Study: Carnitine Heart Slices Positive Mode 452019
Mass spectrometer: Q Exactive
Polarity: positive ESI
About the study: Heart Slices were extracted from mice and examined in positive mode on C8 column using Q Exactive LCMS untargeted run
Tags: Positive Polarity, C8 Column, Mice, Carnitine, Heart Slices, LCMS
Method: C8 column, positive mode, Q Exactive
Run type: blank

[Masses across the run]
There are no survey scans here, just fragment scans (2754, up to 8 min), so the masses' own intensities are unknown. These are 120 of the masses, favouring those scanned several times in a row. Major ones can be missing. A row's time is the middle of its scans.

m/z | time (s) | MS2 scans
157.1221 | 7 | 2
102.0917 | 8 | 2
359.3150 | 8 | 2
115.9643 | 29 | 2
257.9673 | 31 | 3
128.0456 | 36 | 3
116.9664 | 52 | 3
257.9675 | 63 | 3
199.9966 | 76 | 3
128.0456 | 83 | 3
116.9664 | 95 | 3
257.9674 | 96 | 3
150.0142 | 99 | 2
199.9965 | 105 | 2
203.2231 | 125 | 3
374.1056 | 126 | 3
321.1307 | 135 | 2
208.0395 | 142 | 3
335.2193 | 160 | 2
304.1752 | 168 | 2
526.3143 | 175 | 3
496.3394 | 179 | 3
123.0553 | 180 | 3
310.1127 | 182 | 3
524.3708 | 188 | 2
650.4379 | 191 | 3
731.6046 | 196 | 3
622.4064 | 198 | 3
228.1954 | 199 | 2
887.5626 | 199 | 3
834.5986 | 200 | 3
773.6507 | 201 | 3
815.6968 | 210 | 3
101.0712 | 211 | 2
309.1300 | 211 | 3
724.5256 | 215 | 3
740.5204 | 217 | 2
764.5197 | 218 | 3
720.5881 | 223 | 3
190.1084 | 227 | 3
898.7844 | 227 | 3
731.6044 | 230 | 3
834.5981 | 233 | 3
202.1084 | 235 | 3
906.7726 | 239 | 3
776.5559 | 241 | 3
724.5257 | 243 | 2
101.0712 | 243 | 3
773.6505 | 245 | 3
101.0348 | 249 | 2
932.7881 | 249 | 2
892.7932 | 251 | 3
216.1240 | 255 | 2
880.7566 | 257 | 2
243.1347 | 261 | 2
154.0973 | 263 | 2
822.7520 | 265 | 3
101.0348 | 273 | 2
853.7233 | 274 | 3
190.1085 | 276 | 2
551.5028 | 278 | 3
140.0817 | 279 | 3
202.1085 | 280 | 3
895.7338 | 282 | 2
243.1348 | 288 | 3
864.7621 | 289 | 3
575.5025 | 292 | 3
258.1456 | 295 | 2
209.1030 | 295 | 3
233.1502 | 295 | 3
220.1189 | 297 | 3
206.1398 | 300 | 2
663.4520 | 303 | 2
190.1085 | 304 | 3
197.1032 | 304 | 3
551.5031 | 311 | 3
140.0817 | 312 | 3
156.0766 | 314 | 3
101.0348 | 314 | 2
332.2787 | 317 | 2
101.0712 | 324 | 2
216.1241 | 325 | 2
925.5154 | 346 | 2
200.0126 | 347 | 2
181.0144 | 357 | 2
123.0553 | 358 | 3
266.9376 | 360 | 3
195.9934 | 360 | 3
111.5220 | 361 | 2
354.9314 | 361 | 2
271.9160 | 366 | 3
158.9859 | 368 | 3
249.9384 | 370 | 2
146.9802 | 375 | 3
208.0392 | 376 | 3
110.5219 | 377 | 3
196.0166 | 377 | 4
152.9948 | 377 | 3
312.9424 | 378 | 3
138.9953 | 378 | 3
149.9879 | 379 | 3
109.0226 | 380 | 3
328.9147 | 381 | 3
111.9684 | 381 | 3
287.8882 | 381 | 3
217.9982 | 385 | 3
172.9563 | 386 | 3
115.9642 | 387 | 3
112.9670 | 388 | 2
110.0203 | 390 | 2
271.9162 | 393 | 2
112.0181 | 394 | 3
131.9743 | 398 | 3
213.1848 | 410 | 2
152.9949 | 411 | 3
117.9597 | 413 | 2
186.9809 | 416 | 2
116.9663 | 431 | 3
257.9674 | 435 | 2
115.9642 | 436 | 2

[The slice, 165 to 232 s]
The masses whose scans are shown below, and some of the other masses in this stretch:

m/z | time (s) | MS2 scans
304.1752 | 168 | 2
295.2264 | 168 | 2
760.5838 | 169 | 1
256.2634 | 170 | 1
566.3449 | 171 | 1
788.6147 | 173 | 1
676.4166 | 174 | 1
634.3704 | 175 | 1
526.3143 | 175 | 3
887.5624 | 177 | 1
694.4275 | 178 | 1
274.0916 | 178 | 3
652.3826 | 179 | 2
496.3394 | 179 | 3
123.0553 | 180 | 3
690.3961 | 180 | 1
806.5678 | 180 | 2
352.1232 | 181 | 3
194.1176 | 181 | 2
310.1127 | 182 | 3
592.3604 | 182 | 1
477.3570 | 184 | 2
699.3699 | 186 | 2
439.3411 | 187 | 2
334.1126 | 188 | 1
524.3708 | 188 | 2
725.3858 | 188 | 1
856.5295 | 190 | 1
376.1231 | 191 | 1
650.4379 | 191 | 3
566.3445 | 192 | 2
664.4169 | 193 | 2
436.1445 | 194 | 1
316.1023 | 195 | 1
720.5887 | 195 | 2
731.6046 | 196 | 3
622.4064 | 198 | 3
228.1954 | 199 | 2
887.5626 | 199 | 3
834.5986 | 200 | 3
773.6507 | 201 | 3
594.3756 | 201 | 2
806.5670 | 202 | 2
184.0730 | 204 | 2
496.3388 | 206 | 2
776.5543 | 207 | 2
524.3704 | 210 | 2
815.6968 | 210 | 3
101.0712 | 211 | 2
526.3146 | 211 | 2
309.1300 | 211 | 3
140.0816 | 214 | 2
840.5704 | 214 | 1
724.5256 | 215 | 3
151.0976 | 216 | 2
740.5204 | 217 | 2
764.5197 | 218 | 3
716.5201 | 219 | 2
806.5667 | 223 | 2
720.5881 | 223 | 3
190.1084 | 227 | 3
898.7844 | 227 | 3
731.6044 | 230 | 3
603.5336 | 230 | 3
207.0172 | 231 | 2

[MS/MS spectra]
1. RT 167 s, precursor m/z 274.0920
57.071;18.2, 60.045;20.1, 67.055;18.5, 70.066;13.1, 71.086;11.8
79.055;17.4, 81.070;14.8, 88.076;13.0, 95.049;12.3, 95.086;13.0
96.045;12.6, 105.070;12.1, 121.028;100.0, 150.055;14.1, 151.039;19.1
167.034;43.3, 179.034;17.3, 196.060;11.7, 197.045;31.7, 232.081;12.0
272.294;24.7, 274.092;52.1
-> Ion formula C11H16NO7+; adduct and structure open. May be an in-source fragment.
Annotated peaks:
- 274.092 = precursor
- 232.081 = C9H14NO6+ loss of C2H2O
- 197.045 = C9H9O5+ loss of C2H7NO2
- 196.060 = C9H10NO4+ loss of C2H6O3
- 179.034 = C9H7O4+
- 167.034 = C8H7O4+
- 151.039 = C8H7O3+
- 150.055 = C8H8NO2+
- 121.028 = C7H5O2+
- 105.070 = C8H9+
- 96.045 = C5H6NO+
- 95.086 = C7H11+
- 95.049 = C6H7O+
- 88.076 = C4H10NO+
- 81.070 = C6H9+
- 79.055 = C6H7+
- 71.086 = C5H11+
- 70.066 = C4H8N+
- 67.055 = C5H7+
- 60.045 = C2H6NO+
- 57.071 = C4H9+

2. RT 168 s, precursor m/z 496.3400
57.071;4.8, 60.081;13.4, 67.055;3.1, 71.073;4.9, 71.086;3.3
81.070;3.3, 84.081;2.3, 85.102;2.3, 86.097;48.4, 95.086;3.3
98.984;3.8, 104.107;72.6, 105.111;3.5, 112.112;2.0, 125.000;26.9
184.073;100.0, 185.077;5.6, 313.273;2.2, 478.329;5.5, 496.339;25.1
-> LPC 16:0, C24H50NO7P, [M+H]+; lysophosphatidylcholine by its class-specific fragments.
Annotated peaks:
- 496.339 = precursor
- 478.329 = C24H49NO6P+ loss of H2O
- 184.073 = C5H15NO4P+
- 125.000 = C2H6O4P+
- 104.107 = C5H14NO+
- 86.097 = C5H12N+
- 60.081 = C3H10N+
- 57.071 = C4H9+

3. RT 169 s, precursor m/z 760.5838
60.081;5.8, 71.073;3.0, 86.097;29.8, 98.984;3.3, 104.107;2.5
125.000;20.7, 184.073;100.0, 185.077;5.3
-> Level 3: PC 34:1 | C42H82NO8P | [M+H]+.
Annotated peaks:
- 184.073 = C5H15NO4P+
- 125.000 = C2H6O4P+
- 86.097 = C5H12N+
- 60.081 = C3H10N+

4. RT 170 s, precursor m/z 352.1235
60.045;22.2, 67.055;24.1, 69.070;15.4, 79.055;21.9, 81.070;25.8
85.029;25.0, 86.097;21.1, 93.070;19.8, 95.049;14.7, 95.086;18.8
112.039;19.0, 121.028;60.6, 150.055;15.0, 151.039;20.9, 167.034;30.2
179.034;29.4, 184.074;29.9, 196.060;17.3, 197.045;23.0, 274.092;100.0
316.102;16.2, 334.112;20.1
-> Ion formula C13H22NO10+; adduct and structure open.
Annotated peaks:
- 334.112 = C13H20NO9+ loss of H2O
- 316.102 = C13H18NO8+ loss of 2 H2O
- 274.092 = C11H16NO7+ loss of C2H6O3
- 179.034 = C9H7O4+
- 167.034 = C8H7O4+
- 151.039 = C8H7O3+
- 150.055 = C8H8NO2+
- 121.028 = C7H5O2+
- 112.039 = C5H6NO2+
- 95.086 = C7H11+
- 95.049 = C6H7O+
- 93.070 = C7H9+
- 86.097 = C5H12N+
- 85.029 = C4H5O2+
- 81.070 = C6H9+
- 79.055 = C6H7+
- 69.070 = C5H9+
- 67.055 = C5H7+
- 60.045 = C2H6NO+

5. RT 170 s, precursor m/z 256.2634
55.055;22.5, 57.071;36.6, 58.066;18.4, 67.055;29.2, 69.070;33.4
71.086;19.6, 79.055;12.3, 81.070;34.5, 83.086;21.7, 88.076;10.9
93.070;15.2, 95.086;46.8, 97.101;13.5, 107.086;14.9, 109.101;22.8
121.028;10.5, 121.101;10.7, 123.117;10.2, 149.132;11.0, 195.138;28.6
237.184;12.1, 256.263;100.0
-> Ion formula C16H34NO+; adduct and structure open.
Annotated peaks:
- 256.263 = precursor
- 123.117 = C9H15+
- 121.101 = C9H13+
- 109.101 = C8H13+
- 107.086 = C8H11+
- 97.101 = C7H13+
- 95.086 = C7H11+
- 93.070 = C7H9+
- 83.086 = C6H11+
- 81.070 = C6H9+
- 79.055 = C6H7+
- 71.086 = C5H11+
- 69.070 = C5H9+
- 67.055 = C5H7+
- 57.071 = C4H9+
- 55.055 = C4H7+

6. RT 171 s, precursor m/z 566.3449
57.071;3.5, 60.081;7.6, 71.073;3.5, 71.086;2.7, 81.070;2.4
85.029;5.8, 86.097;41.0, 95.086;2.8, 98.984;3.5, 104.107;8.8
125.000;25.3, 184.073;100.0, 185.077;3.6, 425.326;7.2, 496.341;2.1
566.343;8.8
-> Ion formula C27H53NO9P+; adduct and structure open.
Annotated peaks:
- 566.343 = precursor
- 425.326 = C25H45O5+
- 184.073 = C5H15NO4P+
- 125.000 = C2H6O4P+
- 104.107 = C5H14NO+
- 86.097 = C5H12N+
- 85.029 = C4H5O2+
- 60.081 = C3H10N+

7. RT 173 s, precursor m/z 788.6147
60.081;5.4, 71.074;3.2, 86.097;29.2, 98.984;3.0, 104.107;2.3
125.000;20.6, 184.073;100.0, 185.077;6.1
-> PC 36:1, C44H86NO8P, [M+H]+; phosphatidylcholine by its class-specific fragments.
Annotated peaks:
- 184.073 = C5H15NO4P+
- 125.000 = C2H6O4P+
- 86.097 = C5H12N+
- 60.081 = C3H10N+

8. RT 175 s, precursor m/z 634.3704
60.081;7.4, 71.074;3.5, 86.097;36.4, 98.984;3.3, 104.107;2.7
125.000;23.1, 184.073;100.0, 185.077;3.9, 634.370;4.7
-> Ion formula C31H57NO10P+; adduct and structure open.
Annotated peaks:
- 634.370 = precursor
- 184.073 = C5H15NO4P+
- 125.000 = C2H6O4P+
- 86.097 = C5H12N+
- 60.081 = C3H10N+

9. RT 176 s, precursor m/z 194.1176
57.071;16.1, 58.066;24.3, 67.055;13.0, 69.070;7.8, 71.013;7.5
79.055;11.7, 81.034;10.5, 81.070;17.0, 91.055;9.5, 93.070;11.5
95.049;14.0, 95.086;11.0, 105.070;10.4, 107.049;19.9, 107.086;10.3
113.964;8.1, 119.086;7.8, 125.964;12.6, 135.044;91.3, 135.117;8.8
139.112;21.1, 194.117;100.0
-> Ion formula C11H16NO2+; adduct and structure open.
Annotated peaks:
- 194.117 = precursor
- 139.112 = C9H15O+ loss of C2HNO
- 135.117 = C10H15+ loss of CHNO2
- 135.044 = C8H7O2+ loss of C3H9N
- 119.086 = C9H11+ loss of C2H5NO2
- 107.086 = C8H11+ loss of C3H5NO2
- 107.049 = C7H7O+ loss of C4H9NO
- 105.070 = C8H9+ loss of C3H7NO2
- 95.086 = C7H11+ loss of C4H5NO2
- 95.049 = C6H7O+ loss of C5H9NO
- 93.070 = C7H9+
- 91.055 = C7H7+
- 81.070 = C6H9+
- 81.034 = C5H5O+
- 79.055 = C6H7+
- 71.013 = C3H3O2+
- 69.070 = C5H9+
- 67.055 = C5H7+
- 58.066 = C3H8N+
- 57.071 = C4H9+
Possible structures for C11H16NO2 [M]+ (probability):
- (4-carboxyphenyl)methyl-trimethylazanium, C[N+](C)(C)Cc1ccc(C(=O)O)cc1 36%
- something else 64%

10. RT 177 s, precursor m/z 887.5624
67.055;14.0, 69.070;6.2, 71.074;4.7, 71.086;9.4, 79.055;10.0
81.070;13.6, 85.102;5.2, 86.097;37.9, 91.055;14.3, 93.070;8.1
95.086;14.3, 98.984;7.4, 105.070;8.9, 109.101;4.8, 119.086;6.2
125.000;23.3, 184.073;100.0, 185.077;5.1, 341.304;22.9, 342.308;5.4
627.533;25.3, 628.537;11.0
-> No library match. No confident formula. Small ions: 119.086 C9H11+, 105.070 C8H9+, 95.086 C7H11+, 93.070 C7H9+, 91.055 C7H7+, 86.097 C5H12N+, 85.102 C6H13+, 81.070 C6H9+, 79.055 C6H7+, 71.086 C5H11+, 69.070 C5H9+, 67.055 C5H7+.

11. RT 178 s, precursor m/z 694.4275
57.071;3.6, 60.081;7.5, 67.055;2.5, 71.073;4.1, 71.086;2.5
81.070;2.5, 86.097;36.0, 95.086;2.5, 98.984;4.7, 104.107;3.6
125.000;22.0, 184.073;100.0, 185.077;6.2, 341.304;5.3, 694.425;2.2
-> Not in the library, but it fragments like PC 28:3;O3 offset by -26.0157 = -C2H2. Formula C34H64NO11P, [M+H]+. Treat the relationship as a lead only.
Annotated peaks:
- 694.425 = precursor
- 184.073 = C5H15NO4P+
- 125.000 = C2H6O4P+
- 104.107 = C5H14NO+
- 98.984 = H4O4P+
- 95.086 = C7H11+
- 86.097 = C5H12N+
- 81.070 = C6H9+
- 71.086 = C5H11+
- 67.055 = C5H7+
- 60.081 = C3H10N+
- 57.071 = C4H9+

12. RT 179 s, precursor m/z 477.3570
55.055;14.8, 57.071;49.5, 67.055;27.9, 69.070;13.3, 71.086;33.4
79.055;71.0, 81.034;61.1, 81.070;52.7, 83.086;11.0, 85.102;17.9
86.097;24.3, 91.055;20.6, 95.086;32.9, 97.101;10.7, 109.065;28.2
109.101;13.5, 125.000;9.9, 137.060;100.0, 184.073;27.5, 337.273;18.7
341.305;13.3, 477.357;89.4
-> Level 4: C29H49O5+.
Annotated peaks:
- 477.357 = precursor
- 341.305 = C21H41O3+
- 337.273 = C21H37O3+
- 137.060 = C8H9O2+
- 109.101 = C8H13+
- 109.065 = C7H9O+
- 97.101 = C7H13+
- 95.086 = C7H11+
- 91.055 = C7H7+
- 85.102 = C6H13+
- 83.086 = C6H11+
- 81.070 = C6H9+
- 81.034 = C5H5O+
- 79.055 = C6H7+
- 71.086 = C5H11+
- 69.070 = C5H9+
- 67.055 = C5H7+
- 57.071 = C4H9+
- 55.055 = C4H7+

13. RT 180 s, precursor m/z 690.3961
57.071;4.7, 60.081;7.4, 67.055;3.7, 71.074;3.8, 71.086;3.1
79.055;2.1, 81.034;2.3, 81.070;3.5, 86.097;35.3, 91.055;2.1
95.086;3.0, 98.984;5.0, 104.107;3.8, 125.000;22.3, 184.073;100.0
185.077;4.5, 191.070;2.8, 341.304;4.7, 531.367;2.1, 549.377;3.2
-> A weak lead: PC 26:4;O3, C34H60NO11P, [M+H]+.
Annotated peaks:
- 184.073 = C5H15NO4P+
- 125.000 = C2H6O4P+
- 98.984 = H4O4P+
- 86.097 = C5H12N+
- 60.081 = C3H10N+
- 57.071 = C4H9+

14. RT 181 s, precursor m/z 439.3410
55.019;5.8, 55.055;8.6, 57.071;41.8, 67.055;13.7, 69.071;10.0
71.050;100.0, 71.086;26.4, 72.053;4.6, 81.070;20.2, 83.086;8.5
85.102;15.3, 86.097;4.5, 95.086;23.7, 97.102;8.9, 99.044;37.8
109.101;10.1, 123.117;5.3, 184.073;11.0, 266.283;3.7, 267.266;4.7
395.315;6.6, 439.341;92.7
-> Ion formula C26H47O5+; adduct and structure open.
Annotated peaks:
- 439.341 = precursor
- 395.315 = C24H43O4+ loss of C2H4O
- 123.117 = C9H15+
- 109.101 = C8H13+
- 99.044 = C5H7O2+
- 97.102 = C7H13+
- 95.086 = C7H11+
- 85.102 = C6H13+
- 83.086 = C6H11+
- 81.070 = C6H9+
- 71.086 = C5H11+
- 71.050 = C4H7O+
- 69.071 = C5H9+
- 67.055 = C5H7+
- 57.071 = C4H9+
- 55.055 = C4H7+
- 55.019 = C3H3O+

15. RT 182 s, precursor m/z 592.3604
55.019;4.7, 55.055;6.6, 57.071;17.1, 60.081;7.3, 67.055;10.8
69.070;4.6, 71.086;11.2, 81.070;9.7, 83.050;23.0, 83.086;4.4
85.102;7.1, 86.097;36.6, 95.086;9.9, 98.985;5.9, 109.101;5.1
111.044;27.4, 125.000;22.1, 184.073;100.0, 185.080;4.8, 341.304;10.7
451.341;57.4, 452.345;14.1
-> Ion formula C29H55NO9P+; adduct and structure open. Likely class: Glycerophospholipids.
Annotated peaks:
- 451.341 = C27H47O5+
- 341.304 = C21H41O3+
- 184.073 = C5H15NO4P+
- 125.000 = C2H6O4P+
- 111.044 = C6H7O2+
- 109.101 = C8H13+
- 98.985 = H4O4P+
- 95.086 = C7H11+
- 86.097 = C5H12N+
- 85.102 = C6H13+
- 83.086 = C6H11+
- 83.050 = C5H7O+
- 81.070 = C6H9+
- 71.086 = C5H11+
- 69.070 = C5H9+
- 67.055 = C5H7+
- 60.081 = C3H10N+
- 57.071 = C4H9+
- 55.055 = C4H7+
- 55.019 = C3H3O+

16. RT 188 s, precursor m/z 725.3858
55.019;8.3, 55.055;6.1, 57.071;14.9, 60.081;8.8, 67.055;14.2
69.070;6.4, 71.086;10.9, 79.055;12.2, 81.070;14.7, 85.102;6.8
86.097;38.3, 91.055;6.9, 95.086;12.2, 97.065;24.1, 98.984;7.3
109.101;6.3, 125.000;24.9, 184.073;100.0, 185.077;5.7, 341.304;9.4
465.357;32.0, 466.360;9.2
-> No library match. No confident formula. Small ions: 109.101 C8H13+, 97.065 C6H9O+, 95.086 C7H11+, 91.055 C7H7+, 86.097 C5H12N+, 85.102 C6H13+, 81.070 C6H9+, 79.055 C6H7+, 71.086 C5H11+, 69.070 C5H9+, 67.055 C5H7+, 60.081 C3H10N+, 57.071 C4H9+, 55.055 C4H7+, 55.019 C3H3O+.

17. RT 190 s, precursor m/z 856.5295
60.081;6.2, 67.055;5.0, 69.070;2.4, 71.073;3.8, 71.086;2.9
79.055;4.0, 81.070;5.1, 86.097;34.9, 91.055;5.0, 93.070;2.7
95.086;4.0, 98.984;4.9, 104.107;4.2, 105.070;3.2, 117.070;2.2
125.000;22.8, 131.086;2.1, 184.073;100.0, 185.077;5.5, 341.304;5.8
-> Ion formula C43H80NNaO12P+; adduct and structure open. Another ion of the same compound would help confirm this.
Annotated peaks:
- 341.304 = C21H41O3+
- 104.107 = C5H14NO+
- 95.086 = C7H11+
- 91.055 = C7H7+
- 86.097 = C5H12N+
- 81.070 = C6H9+
- 79.055 = C6H7+
- 67.055 = C5H7+
- 60.081 = C3H10N+

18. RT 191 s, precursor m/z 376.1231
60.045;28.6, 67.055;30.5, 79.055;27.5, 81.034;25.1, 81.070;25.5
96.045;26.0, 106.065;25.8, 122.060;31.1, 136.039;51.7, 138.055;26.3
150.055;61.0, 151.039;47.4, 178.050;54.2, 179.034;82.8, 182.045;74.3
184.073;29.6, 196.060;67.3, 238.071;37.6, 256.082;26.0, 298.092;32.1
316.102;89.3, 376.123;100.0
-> Formula only (level 4): ion C15H22NO10+; adduct uncertain.
Annotated peaks:
- 376.123 = precursor
- 316.102 = C13H18NO8+ loss of C2H4O2
- 298.092 = C13H16NO7+ loss of C2H6O3
- 256.082 = C11H14NO6+
- 238.071 = C11H12NO5+
- 196.060 = C9H10NO4+
- 182.045 = C8H8NO4+
- 179.034 = C9H7O4+
- 178.050 = C9H8NO3+
- 151.039 = C8H7O3+
- 150.055 = C8H8NO2+
- 138.055 = C7H8NO2+
- 136.039 = C7H6NO2+
- 122.060 = C7H8NO+
- 106.065 = C7H8N+
- 96.045 = C5H6NO+
- 81.070 = C6H9+
- 81.034 = C5H5O+
- 79.055 = C6H7+
- 67.055 = C5H7+
- 60.045 = C2H6NO+

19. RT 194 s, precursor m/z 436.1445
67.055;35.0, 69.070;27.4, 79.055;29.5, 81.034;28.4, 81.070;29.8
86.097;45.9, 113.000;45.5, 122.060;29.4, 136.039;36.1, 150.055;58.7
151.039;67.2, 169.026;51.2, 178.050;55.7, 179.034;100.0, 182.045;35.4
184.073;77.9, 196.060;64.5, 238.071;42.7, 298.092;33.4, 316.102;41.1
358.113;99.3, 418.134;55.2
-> Precursor ion composition C17H26NO12+; no structure assigned.
Annotated peaks:
- 418.134 = C17H24NO11+ loss of H2O
- 358.113 = C15H20NO9+ loss of C2H6O3
- 316.102 = C13H18NO8+
- 298.092 = C13H16NO7+
- 238.071 = C11H12NO5+
- 196.060 = C9H10NO4+
- 182.045 = C8H8NO4+
- 179.034 = C9H7O4+
- 178.050 = C9H8NO3+
- 151.039 = C8H7O3+
- 150.055 = C8H8NO2+
- 136.039 = C7H6NO2+
- 122.060 = C7H8NO+
- 86.097 = C5H12N+
- 81.070 = C6H9+
- 81.034 = C5H5O+
- 79.055 = C6H7+
- 69.070 = C5H9+
- 67.055 = C5H7+

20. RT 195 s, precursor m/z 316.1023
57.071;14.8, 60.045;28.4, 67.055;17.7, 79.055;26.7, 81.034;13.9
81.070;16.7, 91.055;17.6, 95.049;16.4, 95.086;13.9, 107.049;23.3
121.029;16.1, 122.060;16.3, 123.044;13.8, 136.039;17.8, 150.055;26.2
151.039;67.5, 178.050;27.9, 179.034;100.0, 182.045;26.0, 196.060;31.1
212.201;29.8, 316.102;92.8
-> Ion formula C13H18NO8+; adduct and structure open. May be an in-source fragment.
Annotated peaks:
- 316.102 = precursor
- 196.060 = C9H10NO4+
- 182.045 = C8H8NO4+
- 179.034 = C9H7O4+
- 178.050 = C9H8NO3+
- 151.039 = C8H7O3+
- 150.055 = C8H8NO2+
- 136.039 = C7H6NO2+
- 123.044 = C7H7O2+
- 122.060 = C7H8NO+
- 121.029 = C7H5O2+
- 107.049 = C7H7O+
- 95.086 = C7H11+
- 95.049 = C6H7O+
- 91.055 = C7H7+
- 81.070 = C6H9+
- 81.034 = C5H5O+
- 79.055 = C6H7+
- 67.055 = C5H7+
- 60.045 = C2H6NO+
- 57.071 = C4H9+

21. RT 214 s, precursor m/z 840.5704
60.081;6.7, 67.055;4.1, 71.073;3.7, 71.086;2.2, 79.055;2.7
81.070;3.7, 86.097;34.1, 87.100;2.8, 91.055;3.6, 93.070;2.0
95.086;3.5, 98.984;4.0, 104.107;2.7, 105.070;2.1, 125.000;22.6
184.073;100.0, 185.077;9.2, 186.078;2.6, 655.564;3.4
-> Ion formula C44H84NNaO10P+; adduct and structure open. Likely class: Glycerophospholipids. Another ion of the same compound would help confirm this.
Annotated peaks:
- 86.097 = C5H12N+
- 67.055 = C5H7+
- 60.081 = C3H10N+

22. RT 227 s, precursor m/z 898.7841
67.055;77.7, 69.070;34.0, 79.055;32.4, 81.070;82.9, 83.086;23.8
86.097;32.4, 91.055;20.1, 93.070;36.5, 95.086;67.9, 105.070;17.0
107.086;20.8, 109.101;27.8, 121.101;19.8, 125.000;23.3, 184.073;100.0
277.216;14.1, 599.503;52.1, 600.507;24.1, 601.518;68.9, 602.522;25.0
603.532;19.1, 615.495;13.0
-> Level 4: C57H104NO6+.
Annotated peaks:
- 601.518 = C39H69O4+
- 599.503 = C39H67O4+
- 277.216 = C18H29O2+
- 121.101 = C9H13+
- 109.101 = C8H13+
- 107.086 = C8H11+
- 105.070 = C8H9+
- 95.086 = C7H11+
- 93.070 = C7H9+
- 91.055 = C7H7+
- 86.097 = C5H12N+
- 83.086 = C6H11+
- 81.070 = C6H9+
- 79.055 = C6H7+
- 69.070 = C5H9+
- 67.055 = C5H7+

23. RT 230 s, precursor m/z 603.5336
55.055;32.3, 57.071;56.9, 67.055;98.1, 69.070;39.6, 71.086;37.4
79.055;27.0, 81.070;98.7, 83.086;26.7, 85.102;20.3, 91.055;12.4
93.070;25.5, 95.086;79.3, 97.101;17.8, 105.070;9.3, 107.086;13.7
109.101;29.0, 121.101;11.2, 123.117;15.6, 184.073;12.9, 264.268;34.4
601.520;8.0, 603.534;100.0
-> Ion formula C39H71O4+; adduct and structure open. Likely class: Glycerolipids.
Annotated peaks:
- 603.534 = precursor
- 123.117 = C9H15+
- 121.101 = C9H13+
- 109.101 = C8H13+
- 107.086 = C8H11+
- 105.070 = C8H9+
- 97.101 = C7H13+
- 95.086 = C7H11+
- 93.070 = C7H9+
- 91.055 = C7H7+
- 85.102 = C6H13+
- 83.086 = C6H11+
- 81.070 = C6H9+
- 79.055 = C6H7+
- 71.086 = C5H11+
- 69.070 = C5H9+
- 67.055 = C5H7+
- 57.071 = C4H9+
- 55.055 = C4H7+

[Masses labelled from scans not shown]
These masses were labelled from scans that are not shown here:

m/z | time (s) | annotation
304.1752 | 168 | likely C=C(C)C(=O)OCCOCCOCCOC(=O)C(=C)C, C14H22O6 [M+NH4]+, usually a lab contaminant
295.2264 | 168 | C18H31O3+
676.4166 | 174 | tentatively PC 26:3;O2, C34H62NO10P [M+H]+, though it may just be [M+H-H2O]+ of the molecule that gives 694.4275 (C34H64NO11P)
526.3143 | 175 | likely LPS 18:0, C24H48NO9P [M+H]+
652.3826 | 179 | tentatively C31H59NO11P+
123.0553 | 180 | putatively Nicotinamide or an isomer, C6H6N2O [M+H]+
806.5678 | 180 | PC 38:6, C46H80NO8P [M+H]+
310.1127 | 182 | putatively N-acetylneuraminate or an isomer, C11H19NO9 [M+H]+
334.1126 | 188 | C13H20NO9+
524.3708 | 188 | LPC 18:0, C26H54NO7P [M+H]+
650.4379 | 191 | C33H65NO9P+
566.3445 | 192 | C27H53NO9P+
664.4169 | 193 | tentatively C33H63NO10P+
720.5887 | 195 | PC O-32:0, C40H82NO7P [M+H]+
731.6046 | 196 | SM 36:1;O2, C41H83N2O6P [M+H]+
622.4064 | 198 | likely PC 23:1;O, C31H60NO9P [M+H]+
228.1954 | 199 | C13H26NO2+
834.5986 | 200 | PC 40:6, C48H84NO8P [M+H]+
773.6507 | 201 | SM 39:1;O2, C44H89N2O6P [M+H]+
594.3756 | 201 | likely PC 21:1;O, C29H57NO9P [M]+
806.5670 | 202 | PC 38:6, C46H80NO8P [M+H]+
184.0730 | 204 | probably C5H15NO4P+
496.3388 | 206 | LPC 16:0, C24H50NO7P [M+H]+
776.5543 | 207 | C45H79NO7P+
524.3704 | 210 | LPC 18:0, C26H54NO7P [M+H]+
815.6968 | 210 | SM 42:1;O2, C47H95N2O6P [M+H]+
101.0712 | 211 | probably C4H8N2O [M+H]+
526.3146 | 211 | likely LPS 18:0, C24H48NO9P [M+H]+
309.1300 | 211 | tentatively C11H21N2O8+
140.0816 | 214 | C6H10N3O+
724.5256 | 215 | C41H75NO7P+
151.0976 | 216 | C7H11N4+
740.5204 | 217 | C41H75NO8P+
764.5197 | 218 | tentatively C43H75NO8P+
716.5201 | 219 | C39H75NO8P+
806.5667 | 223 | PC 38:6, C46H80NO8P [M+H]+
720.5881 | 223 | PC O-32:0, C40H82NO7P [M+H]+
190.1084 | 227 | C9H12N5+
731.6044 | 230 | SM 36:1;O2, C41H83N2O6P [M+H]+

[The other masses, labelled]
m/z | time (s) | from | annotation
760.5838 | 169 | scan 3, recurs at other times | PC 34:1, C42H82NO8P [M+H]+ (perhaps background, or a peak's tail)
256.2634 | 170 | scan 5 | C16H34NO+
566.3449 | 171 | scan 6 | C27H53NO9P+
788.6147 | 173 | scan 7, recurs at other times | PC 36:1, C44H86NO8P [M+H]+ (perhaps background, or a peak's tail)
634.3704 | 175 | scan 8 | C31H57NO10P+
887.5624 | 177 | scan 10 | unlabelled
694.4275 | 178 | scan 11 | probably C34H64NO11P [M+H]+
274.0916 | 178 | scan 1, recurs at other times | C11H16NO7+ (perhaps background, or a peak's tail)
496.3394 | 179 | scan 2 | LPC 16:0, C24H50NO7P [M+H]+
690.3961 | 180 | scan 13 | tentatively PC 26:4;O3, C34H60NO11P [M+H]+
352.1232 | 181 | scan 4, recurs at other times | C13H22NO10+ (perhaps background, or a peak's tail)
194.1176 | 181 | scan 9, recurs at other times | C11H16NO2+ (perhaps background, or a peak's tail)
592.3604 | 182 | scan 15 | C29H55NO9P+
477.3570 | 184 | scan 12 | C29H49O5+
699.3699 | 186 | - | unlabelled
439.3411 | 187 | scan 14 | C26H47O5+
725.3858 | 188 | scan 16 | unlabelled
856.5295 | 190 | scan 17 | probably C43H80NNaO12P+
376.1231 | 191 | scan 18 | C15H22NO10+
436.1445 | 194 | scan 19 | C17H26NO12+
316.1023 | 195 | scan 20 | C13H18NO8+
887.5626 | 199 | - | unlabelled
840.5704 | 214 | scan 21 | probably C44H84NNaO10P+
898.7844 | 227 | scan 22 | C57H104NO6+
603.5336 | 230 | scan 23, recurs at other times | C39H71O4+ (perhaps background, or a peak's tail)
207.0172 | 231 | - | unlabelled